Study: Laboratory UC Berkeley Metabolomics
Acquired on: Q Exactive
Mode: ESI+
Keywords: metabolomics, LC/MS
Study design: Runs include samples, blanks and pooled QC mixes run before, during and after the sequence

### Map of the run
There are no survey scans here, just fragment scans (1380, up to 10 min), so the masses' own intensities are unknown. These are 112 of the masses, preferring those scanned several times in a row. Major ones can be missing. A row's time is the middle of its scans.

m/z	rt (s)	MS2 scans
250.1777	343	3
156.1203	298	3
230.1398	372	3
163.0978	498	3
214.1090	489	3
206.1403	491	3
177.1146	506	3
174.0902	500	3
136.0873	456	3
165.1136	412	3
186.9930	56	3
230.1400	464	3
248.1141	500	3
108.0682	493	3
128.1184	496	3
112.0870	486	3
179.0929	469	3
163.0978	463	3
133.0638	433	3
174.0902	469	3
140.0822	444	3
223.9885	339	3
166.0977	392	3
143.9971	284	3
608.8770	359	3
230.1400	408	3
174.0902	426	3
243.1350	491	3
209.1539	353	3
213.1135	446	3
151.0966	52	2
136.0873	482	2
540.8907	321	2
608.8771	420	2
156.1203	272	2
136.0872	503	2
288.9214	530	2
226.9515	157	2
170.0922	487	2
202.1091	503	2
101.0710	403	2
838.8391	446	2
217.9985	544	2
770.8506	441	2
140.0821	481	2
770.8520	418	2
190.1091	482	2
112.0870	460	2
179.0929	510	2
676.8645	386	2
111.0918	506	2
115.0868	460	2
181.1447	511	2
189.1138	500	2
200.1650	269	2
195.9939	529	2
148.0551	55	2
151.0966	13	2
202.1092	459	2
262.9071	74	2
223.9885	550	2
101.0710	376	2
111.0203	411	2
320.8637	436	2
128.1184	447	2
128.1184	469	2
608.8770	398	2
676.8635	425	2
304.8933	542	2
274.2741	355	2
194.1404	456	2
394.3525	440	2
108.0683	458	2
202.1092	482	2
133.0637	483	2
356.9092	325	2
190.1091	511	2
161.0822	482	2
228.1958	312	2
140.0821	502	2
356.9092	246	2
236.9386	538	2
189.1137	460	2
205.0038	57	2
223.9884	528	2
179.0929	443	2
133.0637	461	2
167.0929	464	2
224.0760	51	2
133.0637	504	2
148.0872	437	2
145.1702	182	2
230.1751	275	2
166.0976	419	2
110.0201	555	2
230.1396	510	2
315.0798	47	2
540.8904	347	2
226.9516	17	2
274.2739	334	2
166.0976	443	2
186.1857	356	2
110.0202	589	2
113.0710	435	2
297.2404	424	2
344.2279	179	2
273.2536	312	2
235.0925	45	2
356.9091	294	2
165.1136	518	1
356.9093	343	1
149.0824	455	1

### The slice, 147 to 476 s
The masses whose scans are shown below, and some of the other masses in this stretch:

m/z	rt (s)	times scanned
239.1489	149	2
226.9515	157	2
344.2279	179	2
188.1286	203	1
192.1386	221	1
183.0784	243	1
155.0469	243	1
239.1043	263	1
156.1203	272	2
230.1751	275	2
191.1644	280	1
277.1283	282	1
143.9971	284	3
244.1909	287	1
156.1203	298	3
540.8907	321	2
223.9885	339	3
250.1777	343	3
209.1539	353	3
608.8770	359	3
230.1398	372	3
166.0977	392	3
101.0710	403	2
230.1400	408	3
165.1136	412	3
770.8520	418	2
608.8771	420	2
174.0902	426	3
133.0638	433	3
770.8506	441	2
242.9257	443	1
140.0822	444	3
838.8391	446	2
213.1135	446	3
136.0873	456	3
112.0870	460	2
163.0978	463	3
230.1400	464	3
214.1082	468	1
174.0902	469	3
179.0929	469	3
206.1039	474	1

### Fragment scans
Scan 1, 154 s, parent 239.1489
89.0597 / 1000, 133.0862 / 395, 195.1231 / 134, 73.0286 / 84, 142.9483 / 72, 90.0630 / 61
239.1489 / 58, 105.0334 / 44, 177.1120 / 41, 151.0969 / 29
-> The ion is C10H23O6+. May be an in-source fragment.
Annotated peaks: 73.0286 C3H5O2+; 89.0597 C4H9O2+; 105.0334 C7H5O+; 133.0862 C6H13O3+; 177.1120 C8H17O4+; 195.1231 C8H19O5+; 239.1489 C10H23O6+ precursor

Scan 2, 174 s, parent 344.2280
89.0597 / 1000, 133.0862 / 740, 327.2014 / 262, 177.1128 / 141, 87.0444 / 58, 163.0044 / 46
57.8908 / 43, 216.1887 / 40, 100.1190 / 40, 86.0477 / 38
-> C14H30O8, seen as [M+NH4]+; assigned to heptaethylene glycol, OCCOCCOCCOCCOCCOCCOCCO. Class: Organooxygen compounds.
Structure candidates for C14H30O8 [M+NH4]+, most likely first: heptaethylene glycol, OCCOCCOCCOCCOCCOCCOCCO (0.95); something else (0.05)
Annotated peaks: 87.0444 C4H7O2+; 89.0597 C4H9O2+; 133.0862 C6H13O3+; 177.1128 C8H17O4+; 327.2014 C14H31O8+

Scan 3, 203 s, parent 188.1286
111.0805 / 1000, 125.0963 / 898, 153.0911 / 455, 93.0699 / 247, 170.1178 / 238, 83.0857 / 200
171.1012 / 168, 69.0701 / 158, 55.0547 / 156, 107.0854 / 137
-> The ion is C9H18NO3+.
Annotated peaks: 55.0547 C4H7+; 69.0701 C5H9+; 83.0857 C6H11+; 93.0699 C7H9+; 107.0854 C8H11+; 111.0805 C7H11O+; 125.0963 C8H13O+; 153.0911 C9H13O2+; 170.1178 C9H16NO2+; 171.1012 C9H15O3+

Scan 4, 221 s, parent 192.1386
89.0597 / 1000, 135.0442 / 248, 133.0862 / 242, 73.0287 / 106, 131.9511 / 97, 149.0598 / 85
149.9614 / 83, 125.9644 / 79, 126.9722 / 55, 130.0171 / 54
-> No annotation.

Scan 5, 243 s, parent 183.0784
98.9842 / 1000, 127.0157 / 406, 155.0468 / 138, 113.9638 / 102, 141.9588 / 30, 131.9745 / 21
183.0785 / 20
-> C6H15O4P, seen as [M+H]+; assigned to Triethyl phosphate, CCOP(=O)(OCC)OCC. Class: Organic phosphoric acids and derivatives.
Structure candidates for C6H15O4P [M+H]+, most likely first: Triethyl phosphate, CCOP(=O)(OCC)OCC (0.97); something else (0.03)
Annotated peaks: 98.9842 H4O4P+; 127.0157 C2H8O4P+; 155.0468 C4H12O4P+; 183.0785 C6H16O4P+ precursor

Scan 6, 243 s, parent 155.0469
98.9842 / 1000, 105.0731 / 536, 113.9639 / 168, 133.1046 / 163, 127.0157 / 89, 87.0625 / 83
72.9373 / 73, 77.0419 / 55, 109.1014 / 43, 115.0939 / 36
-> The ion is C4H12O4P+. May be an in-source fragment.
Annotated peaks: 98.9842 H4O4P+; 127.0157 C2H8O4P+

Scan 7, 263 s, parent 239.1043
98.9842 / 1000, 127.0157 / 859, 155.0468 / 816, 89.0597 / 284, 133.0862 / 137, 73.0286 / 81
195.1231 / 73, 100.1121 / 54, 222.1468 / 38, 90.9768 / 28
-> Likely formula C9H19O5P ([M+H]+, ion C9H20O5P+).
Structure candidates for C9H19O5P [M+H]+, most likely first: CCOP(=O)(OCC)OCC=C(C)CO (in silico) (0.13); something else (0.87)
Annotated peaks: 73.0286 C3H5O2+; 89.0597 C4H9O2+; 98.9842 H4O4P+; 127.0157 C2H8O4P+; 155.0468 C4H12O4P+

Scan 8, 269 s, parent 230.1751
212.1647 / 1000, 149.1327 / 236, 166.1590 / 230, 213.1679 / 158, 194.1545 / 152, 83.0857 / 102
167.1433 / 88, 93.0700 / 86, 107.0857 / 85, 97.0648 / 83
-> Likely formula C12H23NO3 ([M+H]+, ion C12H24NO3+).
Structure candidates for C12H23NO3 [M+H]+, most likely first: 12-amino-12-oxododecanoic acid, NC(=O)CCCCCCCCCCC(=O)O (in silico) (0.21); something else (0.79)
Annotated peaks: 83.0857 C6H11+; 93.0700 C7H9+; 97.0648 C6H9O+; 107.0857 C8H11+; 149.1327 C11H17+; 166.1590 C11H20N+; 167.1433 C11H19O+; 194.1545 C12H20NO+; 212.1647 C12H22NO2+

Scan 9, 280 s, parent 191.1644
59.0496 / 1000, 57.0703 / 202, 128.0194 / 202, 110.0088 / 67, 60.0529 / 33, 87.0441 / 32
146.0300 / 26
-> Likely formula C10H22O3 ([M+H]+, ion C10H23O3+).
Structure candidates for C10H22O3 [M+H]+, most likely first: 1-(1-butoxypropan-2-yloxy)propan-2-ol, CCCCOCC(C)OCC(C)O (0.27); 2-(2-butoxypropoxy)propan-1-ol, CCCCOC(C)COC(C)CO (0.05); 3-(3-butoxypropoxy)propan-1-ol, CCCCOCCCOCCCO (in silico) (0.03); 1-(2-butoxypropoxy)propan-2-ol, CCCCOC(C)COCC(C)O (0.03); something else (0.62)
Annotated peaks: 57.0703 C4H9+; 59.0496 C3H7O+

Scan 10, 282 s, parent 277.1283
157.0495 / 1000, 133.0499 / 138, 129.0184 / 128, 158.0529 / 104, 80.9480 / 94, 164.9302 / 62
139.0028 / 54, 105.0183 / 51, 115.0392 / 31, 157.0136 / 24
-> Putatively Triethyl citrate (C12H20O7, [M+H]+): CCOC(=O)CC(O)(CC(=O)OCC)C(=O)OCC.
Annotated peaks: 105.0183 C3H5O4+; 115.0392 C5H7O3+; 129.0184 C5H5O4+; 133.0499 C5H9O4+; 157.0495 C7H9O4+

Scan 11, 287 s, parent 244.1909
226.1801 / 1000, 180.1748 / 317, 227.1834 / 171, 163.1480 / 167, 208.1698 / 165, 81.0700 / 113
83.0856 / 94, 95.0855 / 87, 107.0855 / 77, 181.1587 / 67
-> Likely formula C13H25NO3 ([M+H]+, ion C13H26NO3+).
Structure candidates for C13H25NO3 [M+H]+, most likely first: 13-amino-13-oxotridecanoic acid, NC(=O)CCCCCCCCCCCC(=O)O (in silico) (0.21); something else (0.79)
Annotated peaks: 81.0700 C6H9+; 83.0856 C6H11+; 95.0855 C7H11+; 107.0855 C8H11+; 163.1480 C12H19+; 180.1748 C12H22N+; 181.1587 C12H21O+; 208.1698 C13H22NO+; 226.1801 C13H24NO2+

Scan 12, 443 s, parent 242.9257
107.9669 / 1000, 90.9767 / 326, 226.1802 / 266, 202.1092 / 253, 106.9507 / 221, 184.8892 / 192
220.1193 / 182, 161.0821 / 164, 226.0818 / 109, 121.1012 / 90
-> Unknown.

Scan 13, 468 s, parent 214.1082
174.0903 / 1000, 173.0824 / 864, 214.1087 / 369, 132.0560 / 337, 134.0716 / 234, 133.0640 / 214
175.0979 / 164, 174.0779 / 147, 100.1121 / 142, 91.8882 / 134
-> Best ion formula, uncertain: C11H12N5+. A better scan would help confirm this.
Annotated peaks: 132.0560 C7H6N3+; 133.0640 C7H7N3+•; 134.0716 C7H8N3+; 173.0824 C9H9N4+; 174.0779 C8H8N5+; 174.0903 C9H10N4+•; 175.0979 C9H11N4+; 214.1087 C11H12N5+ precursor

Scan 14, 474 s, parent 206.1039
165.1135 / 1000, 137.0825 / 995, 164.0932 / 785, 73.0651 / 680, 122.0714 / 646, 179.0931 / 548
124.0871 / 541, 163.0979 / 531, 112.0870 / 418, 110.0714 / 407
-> Best ion formula, uncertain: C9H12N5O+.
Annotated peaks: 73.0651 C4H9O+; 110.0714 C5H8N3+; 112.0870 C5H10N3+; 122.0714 C6H8N3+; 124.0871 C6H10N3+; 137.0825 C6H9N4+; 163.0979 C8H11N4+; 164.0932 C7H10N5+; 179.0931 C8H11N4O+

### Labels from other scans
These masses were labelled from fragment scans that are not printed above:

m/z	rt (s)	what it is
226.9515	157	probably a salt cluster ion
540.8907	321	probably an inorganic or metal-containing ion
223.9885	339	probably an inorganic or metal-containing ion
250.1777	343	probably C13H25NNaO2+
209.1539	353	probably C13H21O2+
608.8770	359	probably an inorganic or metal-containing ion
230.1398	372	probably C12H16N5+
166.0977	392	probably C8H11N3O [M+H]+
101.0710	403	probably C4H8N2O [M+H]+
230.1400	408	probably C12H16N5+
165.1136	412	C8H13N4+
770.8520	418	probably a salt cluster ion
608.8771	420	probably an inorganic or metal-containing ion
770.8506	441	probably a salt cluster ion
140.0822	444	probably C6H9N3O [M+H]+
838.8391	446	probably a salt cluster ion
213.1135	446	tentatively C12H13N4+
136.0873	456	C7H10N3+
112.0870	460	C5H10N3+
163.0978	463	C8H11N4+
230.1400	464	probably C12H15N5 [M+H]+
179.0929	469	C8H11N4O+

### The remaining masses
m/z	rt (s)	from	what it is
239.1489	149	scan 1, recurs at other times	C10H23O6+ (perhaps background, or a peak's tail)
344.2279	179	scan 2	heptaethylene glycol, C14H30O8 [M+NH4]+, usually a lab contaminant
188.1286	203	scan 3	C9H18NO3+
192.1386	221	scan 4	unknown
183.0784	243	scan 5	Triethyl phosphate, C6H15O4P [M+H]+, usually a lab contaminant
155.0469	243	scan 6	C4H12O4P+
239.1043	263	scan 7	probably C9H19O5P [M+H]+
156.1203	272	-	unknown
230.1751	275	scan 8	probably C12H23NO3 [M+H]+
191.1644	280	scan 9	probably C10H22O3 [M+H]+
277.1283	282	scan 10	putatively Triethyl citrate, C12H20O7 [M+H]+, usually a lab contaminant
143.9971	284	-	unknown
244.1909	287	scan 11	probably C13H25NO3 [M+H]+
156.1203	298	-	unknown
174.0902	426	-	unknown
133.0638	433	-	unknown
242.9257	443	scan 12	unknown
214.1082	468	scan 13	tentatively C11H12N5+
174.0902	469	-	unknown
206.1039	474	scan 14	tentatively C9H12N5O+